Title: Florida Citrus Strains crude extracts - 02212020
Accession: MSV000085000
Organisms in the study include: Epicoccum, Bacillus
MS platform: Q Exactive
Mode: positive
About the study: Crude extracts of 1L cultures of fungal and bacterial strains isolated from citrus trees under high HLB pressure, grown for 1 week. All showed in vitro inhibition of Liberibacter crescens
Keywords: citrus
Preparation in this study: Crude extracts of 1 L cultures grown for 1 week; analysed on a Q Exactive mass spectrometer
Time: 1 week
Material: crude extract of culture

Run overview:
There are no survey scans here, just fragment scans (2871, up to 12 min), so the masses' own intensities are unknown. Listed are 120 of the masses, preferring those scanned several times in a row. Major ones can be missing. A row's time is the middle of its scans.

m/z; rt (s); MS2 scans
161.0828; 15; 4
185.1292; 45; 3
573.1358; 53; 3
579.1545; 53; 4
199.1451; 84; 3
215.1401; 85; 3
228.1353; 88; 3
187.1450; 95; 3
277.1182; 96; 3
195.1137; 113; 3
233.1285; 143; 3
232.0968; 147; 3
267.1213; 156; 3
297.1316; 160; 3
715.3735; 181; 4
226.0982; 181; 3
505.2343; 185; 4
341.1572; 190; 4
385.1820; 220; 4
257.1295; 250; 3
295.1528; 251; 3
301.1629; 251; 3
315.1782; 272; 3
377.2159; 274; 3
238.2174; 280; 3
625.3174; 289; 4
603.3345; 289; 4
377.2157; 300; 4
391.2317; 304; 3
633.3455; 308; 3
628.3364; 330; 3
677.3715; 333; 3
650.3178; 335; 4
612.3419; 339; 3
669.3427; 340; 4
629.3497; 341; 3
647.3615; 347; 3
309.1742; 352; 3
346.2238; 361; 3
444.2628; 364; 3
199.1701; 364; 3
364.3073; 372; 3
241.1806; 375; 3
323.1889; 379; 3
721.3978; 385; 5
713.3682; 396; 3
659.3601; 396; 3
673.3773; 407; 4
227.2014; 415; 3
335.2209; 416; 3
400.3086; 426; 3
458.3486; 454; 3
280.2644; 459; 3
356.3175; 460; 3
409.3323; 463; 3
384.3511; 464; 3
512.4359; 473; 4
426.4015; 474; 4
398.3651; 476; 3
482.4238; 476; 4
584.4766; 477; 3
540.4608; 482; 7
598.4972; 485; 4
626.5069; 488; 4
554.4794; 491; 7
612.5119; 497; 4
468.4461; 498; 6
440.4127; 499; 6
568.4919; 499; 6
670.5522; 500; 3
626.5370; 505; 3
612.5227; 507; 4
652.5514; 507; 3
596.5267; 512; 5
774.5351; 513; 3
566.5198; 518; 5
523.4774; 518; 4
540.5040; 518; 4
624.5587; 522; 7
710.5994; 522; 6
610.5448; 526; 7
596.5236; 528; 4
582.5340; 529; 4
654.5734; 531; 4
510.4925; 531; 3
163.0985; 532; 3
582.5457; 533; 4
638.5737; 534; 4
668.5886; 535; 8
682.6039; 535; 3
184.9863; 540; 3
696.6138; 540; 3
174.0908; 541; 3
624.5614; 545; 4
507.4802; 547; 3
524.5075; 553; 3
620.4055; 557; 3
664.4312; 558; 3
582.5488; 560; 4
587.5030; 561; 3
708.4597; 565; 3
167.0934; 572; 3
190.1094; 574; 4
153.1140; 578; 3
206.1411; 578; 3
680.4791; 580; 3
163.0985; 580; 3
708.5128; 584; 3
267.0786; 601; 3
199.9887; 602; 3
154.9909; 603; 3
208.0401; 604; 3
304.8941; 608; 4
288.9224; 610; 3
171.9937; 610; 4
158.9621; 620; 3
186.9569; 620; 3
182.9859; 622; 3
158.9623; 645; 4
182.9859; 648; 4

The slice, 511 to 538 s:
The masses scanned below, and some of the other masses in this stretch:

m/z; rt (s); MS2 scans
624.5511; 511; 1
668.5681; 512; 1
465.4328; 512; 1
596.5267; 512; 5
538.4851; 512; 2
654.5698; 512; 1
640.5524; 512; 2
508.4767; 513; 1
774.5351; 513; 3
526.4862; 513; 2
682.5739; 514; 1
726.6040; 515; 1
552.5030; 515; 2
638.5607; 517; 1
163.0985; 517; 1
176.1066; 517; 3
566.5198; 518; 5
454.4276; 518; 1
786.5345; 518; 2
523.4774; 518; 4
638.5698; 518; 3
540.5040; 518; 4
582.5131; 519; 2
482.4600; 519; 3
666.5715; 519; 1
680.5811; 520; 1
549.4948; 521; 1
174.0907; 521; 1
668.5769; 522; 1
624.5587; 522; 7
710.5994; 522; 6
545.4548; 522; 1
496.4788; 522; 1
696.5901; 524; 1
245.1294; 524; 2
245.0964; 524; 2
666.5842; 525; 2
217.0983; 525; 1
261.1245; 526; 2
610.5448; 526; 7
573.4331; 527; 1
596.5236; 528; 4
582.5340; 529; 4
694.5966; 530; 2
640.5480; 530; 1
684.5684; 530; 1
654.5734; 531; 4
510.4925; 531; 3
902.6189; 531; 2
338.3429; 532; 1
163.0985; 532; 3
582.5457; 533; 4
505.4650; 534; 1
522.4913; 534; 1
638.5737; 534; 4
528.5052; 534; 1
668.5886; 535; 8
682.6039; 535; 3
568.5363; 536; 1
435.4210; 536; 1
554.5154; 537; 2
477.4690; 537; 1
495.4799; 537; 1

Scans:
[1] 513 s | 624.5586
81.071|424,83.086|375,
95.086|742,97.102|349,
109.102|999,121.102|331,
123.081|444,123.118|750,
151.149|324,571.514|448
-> Likely formula C38H70O5 ([M+NH4]+, ion C38H74NO5+). Estimated probability 0.99.
Peak formulas, by exact mass:
151.149 C11H19+
123.118 C9H15+
123.081 C8H11O+
121.102 C9H13+
109.102 C8H13+
97.102 C7H13+
95.086 C7H11+
83.086 C6H11+
81.071 C6H9+

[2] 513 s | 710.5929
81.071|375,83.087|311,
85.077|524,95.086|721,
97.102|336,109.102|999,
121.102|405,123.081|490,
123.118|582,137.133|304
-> Likely formula C42H76O7 ([M+NH4]+, ion C42H80NO7+). Estimated probability 0.86.
Peak formulas, by exact mass:
137.133 C10H17+
123.118 C9H15+
123.081 C8H11O+
121.102 C9H13+
109.102 C8H13+
97.102 C7H13+
95.086 C7H11+
83.087 C6H11+
81.071 C6H9+

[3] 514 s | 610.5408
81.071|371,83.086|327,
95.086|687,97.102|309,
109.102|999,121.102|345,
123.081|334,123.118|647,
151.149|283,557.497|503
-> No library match. Candidate ion formulas, none certain: C37H72NO5+ 0.48. Fragments with one fitting formula: 151.149 C11H19+, 123.118 C9H15+, 123.081 C8H11O+, 121.102 C9H13+, 109.102 C8H13+, 97.102 C7H13+, 95.086 C7H11+, 83.086 C6H11+, 81.071 C6H9+.

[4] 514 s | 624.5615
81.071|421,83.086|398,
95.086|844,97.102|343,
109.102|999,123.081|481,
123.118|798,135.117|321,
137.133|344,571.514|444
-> Likely formula C38H70O5 ([M+NH4]+, ion C38H74NO5+). Estimated probability 0.99.
Peak formulas, by exact mass:
137.133 C10H17+
135.117 C10H15+
123.118 C9H15+
123.081 C8H11O+
109.102 C8H13+
97.102 C7H13+
95.086 C7H11+
83.086 C6H11+
81.071 C6H9+

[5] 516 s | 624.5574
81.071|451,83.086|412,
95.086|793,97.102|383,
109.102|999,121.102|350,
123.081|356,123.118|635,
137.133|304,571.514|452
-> Likely formula C38H70O5 ([M+NH4]+, ion C38H74NO5+). Estimated probability 0.99.
Peak formulas, by exact mass:
137.133 C10H17+
123.118 C9H15+
123.081 C8H11O+
121.102 C9H13+
109.102 C8H13+
97.102 C7H13+
95.086 C7H11+
83.086 C6H11+
81.071 C6H9+

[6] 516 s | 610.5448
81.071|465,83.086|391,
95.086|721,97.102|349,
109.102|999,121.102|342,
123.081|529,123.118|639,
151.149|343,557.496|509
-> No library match. Candidate ion formulas, none certain: C37H72NO5+ 0.22. Fragments with one fitting formula: 151.149 C11H19+, 123.118 C9H15+, 123.081 C8H11O+, 121.102 C9H13+, 109.102 C8H13+, 97.102 C7H13+, 95.086 C7H11+, 83.086 C6H11+, 81.071 C6H9+.

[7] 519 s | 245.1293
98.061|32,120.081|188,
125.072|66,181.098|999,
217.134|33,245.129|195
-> The ion is C14H17N2O2+. Estimated probability 1.00. Likely class: Carboxylic acids and derivatives.
Peak formulas, by exact mass:
245.129 C14H17N2O2+ (precursor)
181.098 C9H13N2O2+ (loss of C5H4)
125.072 C6H9N2O+ (loss of C8H8O)
120.081 C8H10N+ (loss of C6H7NO2)

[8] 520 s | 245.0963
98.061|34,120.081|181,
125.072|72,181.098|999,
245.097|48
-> Likely formula C10H16N2O3S ([M+H]+, ion C10H17N2O3S+). Estimated probability 0.96. Likely class: Carboxylic acids and derivatives.
Peak formulas, by exact mass:
245.097 C10H17N2O3S+ (precursor)
181.098 C9H13N2O2+ (loss of CH4OS)
125.072 C6H9N2O+ (loss of C4H8O2S)
120.081 C8H10N+ (loss of C2H7NO3S)
Candidates for C10H16N2O3S [M+H]+, with the chance of each:
Cyclo(L-Pro-OMet), C[S+]([O-])CCC1NC(=O)C2CCCN2C1=O, p=40%
none of these, p=60%

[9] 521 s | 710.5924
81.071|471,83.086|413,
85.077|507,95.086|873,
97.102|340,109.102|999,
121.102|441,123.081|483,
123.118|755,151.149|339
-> Likely formula C42H76O7 ([M+NH4]+, ion C42H80NO7+). Estimated probability 0.86.
Peak formulas, by exact mass:
151.149 C11H19+
123.118 C9H15+
123.081 C8H11O+
121.102 C9H13+
109.102 C8H13+
97.102 C7H13+
95.086 C7H11+
83.086 C6H11+
81.071 C6H9+

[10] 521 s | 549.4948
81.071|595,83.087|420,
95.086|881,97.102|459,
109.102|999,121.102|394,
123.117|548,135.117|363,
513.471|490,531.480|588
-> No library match. No formula scored well. Fragments with one fitting formula: 135.117 C10H15+, 123.117 C9H15+, 121.102 C9H13+, 109.102 C8H13+, 97.102 C7H13+, 95.086 C7H11+, 83.087 C6H11+, 81.071 C6H9+.

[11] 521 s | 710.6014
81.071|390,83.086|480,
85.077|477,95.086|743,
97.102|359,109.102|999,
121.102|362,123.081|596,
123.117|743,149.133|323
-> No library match. No formula scored well. Fragments with one fitting formula: 149.133 C11H17+, 123.117 C9H15+, 123.081 C8H11O+, 121.102 C9H13+, 109.102 C8H13+, 97.102 C7H13+, 95.086 C7H11+, 85.077 C4H9N2+, 83.086 C6H11+.

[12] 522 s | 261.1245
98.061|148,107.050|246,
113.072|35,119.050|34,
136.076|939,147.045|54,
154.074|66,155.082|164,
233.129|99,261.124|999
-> Level 2: cyclo(tyrosyl-prolyl) | C14H16N2O3 | [M+H]+ | O=C1NC(Cc2ccc(O)cc2)C(=O)N2CCCC12 A positional isomer or stereoisomer could give the same spectrum.
Peak formulas, by exact mass:
261.124 C14H17N2O3+ (precursor)
233.129 C13H17N2O2+ (loss of CO)
155.082 C7H11N2O2+ from *C1NC(=O)C2CCCN2C1=O
147.045 C9H7O2+ (loss of C5H10N2O)
136.076 C8H10NO+ tyrosine immonium
119.050 C8H7O+ (loss of C6H10N2O2)
113.072 C5H9N2O+ (loss of C9H8O2)
107.050 C7H7O+ hydroxybenzyl
98.061 C5H8NO+ (loss of C9H9NO2)

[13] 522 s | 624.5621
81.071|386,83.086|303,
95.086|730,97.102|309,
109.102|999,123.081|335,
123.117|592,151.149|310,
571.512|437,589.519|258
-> Likely formula C38H70O5 ([M+NH4]+, ion C38H74NO5+). Estimated probability 0.99.
Peak formulas, by exact mass:
589.519 C38H69O4+ (loss of H2O + NH3)
571.512 C38H67O3+ (loss of 2 H2O + NH3)
151.149 C11H19+
123.117 C9H15+
123.081 C8H11O+
109.102 C8H13+
97.102 C7H13+
95.086 C7H11+
83.086 C6H11+
81.071 C6H9+

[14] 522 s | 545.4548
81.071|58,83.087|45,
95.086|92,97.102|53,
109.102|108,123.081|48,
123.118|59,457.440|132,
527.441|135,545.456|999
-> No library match. No formula scored well. Fragments with one fitting formula: 123.118 C9H15+, 123.081 C8H11O+, 109.102 C8H13+, 97.102 C7H13+, 95.086 C7H11+, 83.087 C6H11+.

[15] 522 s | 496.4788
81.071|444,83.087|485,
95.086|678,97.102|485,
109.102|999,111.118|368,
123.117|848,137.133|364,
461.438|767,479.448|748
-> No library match. No formula scored well. Fragments with one fitting formula: 137.133 C10H17+, 123.117 C9H15+, 111.118 C8H15+, 109.102 C8H13+, 97.102 C7H13+, 95.086 C7H11+, 83.087 C6H11+, 81.071 C6H9+.

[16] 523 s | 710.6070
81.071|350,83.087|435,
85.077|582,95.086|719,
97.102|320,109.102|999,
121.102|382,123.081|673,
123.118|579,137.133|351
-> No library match. Candidate ion formulas, none certain: C41H80N3O6+ 0.13. Fragments with one fitting formula: 137.133 C10H17+, 123.118 C9H15+, 123.081 C8H11O+, 121.102 C9H13+, 109.102 C8H13+, 97.102 C7H13+, 95.086 C7H11+, 85.077 C4H9N2+, 83.087 C6H11+, 81.071 C6H9+.

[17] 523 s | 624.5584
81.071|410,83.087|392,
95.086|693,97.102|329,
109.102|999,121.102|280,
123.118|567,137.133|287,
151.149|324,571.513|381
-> Likely formula C38H70O5 ([M+NH4]+, ion C38H74NO5+). Estimated probability 0.99.
Peak formulas, by exact mass:
571.513 C38H67O3+ (loss of 2 H2O + NH3)
151.149 C11H19+
137.133 C10H17+
123.118 C9H15+
121.102 C9H13+
109.102 C8H13+
97.102 C7H13+
95.086 C7H11+
83.087 C6H11+
81.071 C6H9+

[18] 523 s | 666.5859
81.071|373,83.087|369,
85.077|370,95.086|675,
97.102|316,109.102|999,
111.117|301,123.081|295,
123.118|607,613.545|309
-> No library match. Candidate ion formulas, none certain: C44H76NO3+ 0.47. Fragments with one fitting formula: 123.118 C9H15+, 123.081 C8H11O+, 111.117 C8H15+, 109.102 C8H13+, 97.102 C7H13+, 95.086 C7H11+, 85.077 C4H9N2+, 83.087 C6H11+, 81.071 C6H9+.

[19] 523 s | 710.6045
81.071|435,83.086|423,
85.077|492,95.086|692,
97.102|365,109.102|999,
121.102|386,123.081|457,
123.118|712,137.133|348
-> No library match. No formula scored well. Fragments with one fitting formula: 137.133 C10H17+, 123.118 C9H15+, 123.081 C8H11O+, 121.102 C9H13+, 109.102 C8H13+, 97.102 C7H13+, 95.086 C7H11+, 85.077 C4H9N2+, 83.086 C6H11+, 81.071 C6H9+.

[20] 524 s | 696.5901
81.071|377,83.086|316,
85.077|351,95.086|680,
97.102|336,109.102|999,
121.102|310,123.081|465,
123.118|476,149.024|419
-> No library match. Candidate ion formulas, none certain: C40H78N3O6+ 0.08. Fragments with one fitting formula: 123.118 C9H15+, 123.081 C8H11O+, 121.102 C9H13+, 109.102 C8H13+, 97.102 C7H13+, 95.086 C7H11+, 85.077 C4H9N2+, 83.086 C6H11+, 81.071 C6H9+.

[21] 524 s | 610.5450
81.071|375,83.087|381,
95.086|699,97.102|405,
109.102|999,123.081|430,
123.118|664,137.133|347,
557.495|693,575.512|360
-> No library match. Candidate ion formulas, none certain: C37H72NO5+ 0.53. If right, neutral C37H68O5, [M+NH4]+. If C37H72NO5+: fragment formulas: 557.495 C37H65O3+, 137.133 C10H17+, 123.118 C9H15+, 123.081 C8H11O+, 109.102 C8H13+, 97.102 C7H13+, 95.086 C7H11+, 83.087 C6H11+, 81.071 C6H9+.

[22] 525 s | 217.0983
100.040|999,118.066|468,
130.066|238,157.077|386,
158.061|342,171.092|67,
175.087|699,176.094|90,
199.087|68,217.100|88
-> Likely formula C12H12N2O2 ([M+H]+, ion C12H13N2O2+). Estimated probability 0.97.
Peak formulas, by exact mass:
217.100 C12H13N2O2+ (precursor)
199.087 C12H11N2O+ (loss of H2O)
175.087 C10H11N2O+ (loss of C2H2O)
171.092 C11H11N2+ (loss of CH2O2)
158.061 C10H8NO+ (loss of C2H5NO)
157.077 C10H9N2+ (loss of C2H4O2)
130.066 C9H8N+ (loss of C3H5NO2)
118.066 C8H8N+ (loss of C4H5NO2)
100.040 C4H6NO2+ (loss of C8H7N)
Candidates for C12H12N2O2 [M+H]+, with the chance of each:
N-Acetyl-beta-oxotryptamine, CC(=O)NCC(=O)c1c[nH]c2ccccc12, p=47%
N-[(1S)-1-(1H-indol-3-yl)-2-oxoethyl]acetamide, CC(=O)NC(C=O)c1c[nH]c2ccccc12, p=4%
none of these, p=49%

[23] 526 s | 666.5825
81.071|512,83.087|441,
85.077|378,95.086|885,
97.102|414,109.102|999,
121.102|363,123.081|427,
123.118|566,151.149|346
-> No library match. No formula scored well. Fragments with one fitting formula: 151.149 C11H19+, 123.118 C9H15+, 123.081 C8H11O+, 121.102 C9H13+, 109.102 C8H13+, 97.102 C7H13+, 95.086 C7H11+, 85.077 C4H9N2+, 83.087 C6H11+, 81.071 C6H9+.

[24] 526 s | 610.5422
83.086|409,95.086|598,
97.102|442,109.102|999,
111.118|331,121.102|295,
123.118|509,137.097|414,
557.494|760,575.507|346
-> Formula C37H68O5 ([M+NH4]+), rings plus double bonds: 4. No structure assigned.
Peak formulas, by exact mass:
575.507 C37H67O4+ (loss of H2O + NH3)
557.494 C37H65O3+ (loss of 2 H2O + NH3)
137.097 C9H13O+
123.118 C9H15+
121.102 C9H13+
111.118 C8H15+
109.102 C8H13+
97.102 C7H13+
95.086 C7H11+
83.086 C6H11+

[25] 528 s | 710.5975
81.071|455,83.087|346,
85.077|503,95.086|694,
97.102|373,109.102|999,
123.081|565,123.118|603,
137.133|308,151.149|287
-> Likely formula C42H76O7 ([M+NH4]+, ion C42H80NO7+). Estimated probability 0.86.
Peak formulas, by exact mass:
151.149 C11H19+
137.133 C10H17+
123.118 C9H15+
123.081 C8H11O+
109.102 C8H13+
97.102 C7H13+
95.086 C7H11+
83.087 C6H11+
81.071 C6H9+

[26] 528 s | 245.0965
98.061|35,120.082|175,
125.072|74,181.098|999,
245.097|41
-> Likely formula C10H16N2O3S ([M+H]+, ion C10H17N2O3S+). Estimated probability 0.96.
Peak formulas, by exact mass:
245.097 C10H17N2O3S+ (precursor)
181.098 C9H13N2O2+ (loss of CH4OS)
125.072 C6H9N2O+ (loss of C4H8O2S)
120.082 C8H10N+ (loss of C2H7NO3S)
Candidates for C10H16N2O3S [M+H]+, with the chance of each:
Cyclo(L-Pro-OMet), C[S+]([O-])CCC1NC(=O)C2CCCN2C1=O, p=40%
none of these, p=60%

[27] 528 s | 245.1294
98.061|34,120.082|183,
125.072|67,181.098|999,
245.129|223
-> The ion is C14H17N2O2+. Estimated probability 1.00.
Peak formulas, by exact mass:
245.129 C14H17N2O2+ (precursor)
181.098 C9H13N2O2+ (loss of C5H4)
125.072 C6H9N2O+ (loss of C8H8O)
120.082 C8H10N+ (loss of C6H7NO2)

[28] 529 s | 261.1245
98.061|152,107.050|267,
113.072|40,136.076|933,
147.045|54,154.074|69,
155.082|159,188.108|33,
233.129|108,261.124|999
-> Putatively cyclo(tyrosyl-prolyl) (C14H16N2O3, [M+H]+): O=C1NC(Cc2ccc(O)cc2)C(=O)N2CCCC12.
Peak formulas, by exact mass:
261.124 C14H17N2O3+ (precursor)
233.129 C13H17N2O2+ (loss of CO)
188.108 C12H14NO+ (loss of C2H3NO2)
155.082 C7H11N2O2+ from *C1NC(=O)C2CCCN2C1=O
147.045 C9H7O2+ (loss of C5H10N2O)
136.076 C8H10NO+ tyrosine immonium
113.072 C5H9N2O+ (loss of C9H8O2)
107.050 C7H7O+ hydroxybenzyl
98.061 C5H8NO+ (loss of C9H9NO2)

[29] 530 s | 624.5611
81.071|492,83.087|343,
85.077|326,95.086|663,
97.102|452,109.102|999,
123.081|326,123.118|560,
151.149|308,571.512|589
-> Likely formula C38H70O5 ([M+NH4]+, ion C38H74NO5+). Estimated probability 0.99.
Peak formulas, by exact mass:
571.512 C38H67O3+ (loss of 2 H2O + NH3)
151.149 C11H19+
123.118 C9H15+
123.081 C8H11O+
109.102 C8H13+
97.102 C7H13+
95.086 C7H11+
83.087 C6H11+
81.071 C6H9+

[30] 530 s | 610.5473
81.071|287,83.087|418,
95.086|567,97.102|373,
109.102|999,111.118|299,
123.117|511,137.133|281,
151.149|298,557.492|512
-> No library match. No formula scored well. Fragments with one fitting formula: 151.149 C11H19+, 137.133 C10H17+, 123.117 C9H15+, 111.118 C8H15+, 109.102 C8H13+, 97.102 C7H13+, 95.086 C7H11+, 83.087 C6H11+, 81.071 C6H9+.

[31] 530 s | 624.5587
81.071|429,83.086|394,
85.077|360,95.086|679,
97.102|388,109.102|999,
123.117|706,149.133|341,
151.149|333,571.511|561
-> Likely formula C38H70O5 ([M+NH4]+, ion C38H74NO5+). Estimated probability 0.99.
Peak formulas, by exact mass:
571.511 C38H67O3+ (loss of 2 H2O + NH3)
151.149 C11H19+
149.133 C11H17+
123.117 C9H15+
109.102 C8H13+
97.102 C7H13+
95.086 C7H11+
83.086 C6H11+
81.071 C6H9+

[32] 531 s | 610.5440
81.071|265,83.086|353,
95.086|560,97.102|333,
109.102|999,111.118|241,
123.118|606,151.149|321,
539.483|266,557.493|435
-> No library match. Candidate ion formulas, none certain: C37H72NO5+ 0.66. If right, neutral C37H68O5, [M+NH4]+. If C37H72NO5+: assigned product ions: 539.483 C37H63O2+, 151.149 C11H19+, 123.118 C9H15+, 111.118 C8H15+, 109.102 C8H13+, 97.102 C7H13+, 95.086 C7H11+, 83.086 C6H11+, 81.071 C6H9+.

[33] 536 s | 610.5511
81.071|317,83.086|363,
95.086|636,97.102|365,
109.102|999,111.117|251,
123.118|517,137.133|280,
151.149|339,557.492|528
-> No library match. No formula scored well. Fragments with one fitting formula: 151.149 C11H19+, 137.133 C10H17+, 123.118 C9H15+, 111.117 C8H15+, 109.102 C8H13+, 97.102 C7H13+, 95.086 C7H11+, 83.086 C6H11+, 81.071 C6H9+.

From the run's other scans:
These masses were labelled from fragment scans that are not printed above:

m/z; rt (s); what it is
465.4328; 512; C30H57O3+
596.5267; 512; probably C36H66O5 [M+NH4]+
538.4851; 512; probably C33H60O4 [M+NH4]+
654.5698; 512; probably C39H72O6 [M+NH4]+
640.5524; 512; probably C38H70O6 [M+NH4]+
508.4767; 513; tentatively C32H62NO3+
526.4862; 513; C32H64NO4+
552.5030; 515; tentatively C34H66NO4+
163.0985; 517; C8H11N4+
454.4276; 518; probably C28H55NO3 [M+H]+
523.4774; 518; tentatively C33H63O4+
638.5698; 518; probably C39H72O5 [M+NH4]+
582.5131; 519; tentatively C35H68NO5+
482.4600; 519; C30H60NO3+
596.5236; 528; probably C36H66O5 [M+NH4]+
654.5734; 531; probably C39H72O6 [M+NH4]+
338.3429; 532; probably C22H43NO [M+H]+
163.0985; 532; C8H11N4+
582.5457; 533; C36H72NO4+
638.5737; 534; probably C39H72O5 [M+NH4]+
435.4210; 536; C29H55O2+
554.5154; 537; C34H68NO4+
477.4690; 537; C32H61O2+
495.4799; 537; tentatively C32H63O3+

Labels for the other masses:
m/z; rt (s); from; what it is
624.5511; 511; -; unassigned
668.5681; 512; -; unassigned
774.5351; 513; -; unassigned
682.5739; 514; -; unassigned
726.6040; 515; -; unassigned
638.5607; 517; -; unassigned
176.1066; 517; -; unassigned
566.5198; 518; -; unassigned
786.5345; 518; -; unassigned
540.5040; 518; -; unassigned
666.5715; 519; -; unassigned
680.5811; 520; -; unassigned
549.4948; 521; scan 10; unassigned
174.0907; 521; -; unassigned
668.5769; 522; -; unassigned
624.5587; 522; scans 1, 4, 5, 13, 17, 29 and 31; probably C38H70O5 [M+NH4]+
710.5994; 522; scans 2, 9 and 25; probably C42H76O7 [M+NH4]+
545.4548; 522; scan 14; unassigned
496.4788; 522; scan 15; unassigned
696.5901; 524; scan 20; unassigned
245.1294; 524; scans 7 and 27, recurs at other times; C14H17N2O2+ (perhaps background, or a peak's tail)
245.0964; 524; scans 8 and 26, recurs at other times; probably C10H16N2O3S [M+H]+ (perhaps background, or a peak's tail)
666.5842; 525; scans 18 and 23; unassigned
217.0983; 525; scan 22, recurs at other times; probably C12H12N2O2 [M+H]+ (perhaps background, or a peak's tail)
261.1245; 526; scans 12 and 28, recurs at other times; putatively cyclo(tyrosyl-prolyl), C14H16N2O3 [M+H]+ (perhaps background, or a peak's tail)
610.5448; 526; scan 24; probably C37H68O5 [M+NH4]+
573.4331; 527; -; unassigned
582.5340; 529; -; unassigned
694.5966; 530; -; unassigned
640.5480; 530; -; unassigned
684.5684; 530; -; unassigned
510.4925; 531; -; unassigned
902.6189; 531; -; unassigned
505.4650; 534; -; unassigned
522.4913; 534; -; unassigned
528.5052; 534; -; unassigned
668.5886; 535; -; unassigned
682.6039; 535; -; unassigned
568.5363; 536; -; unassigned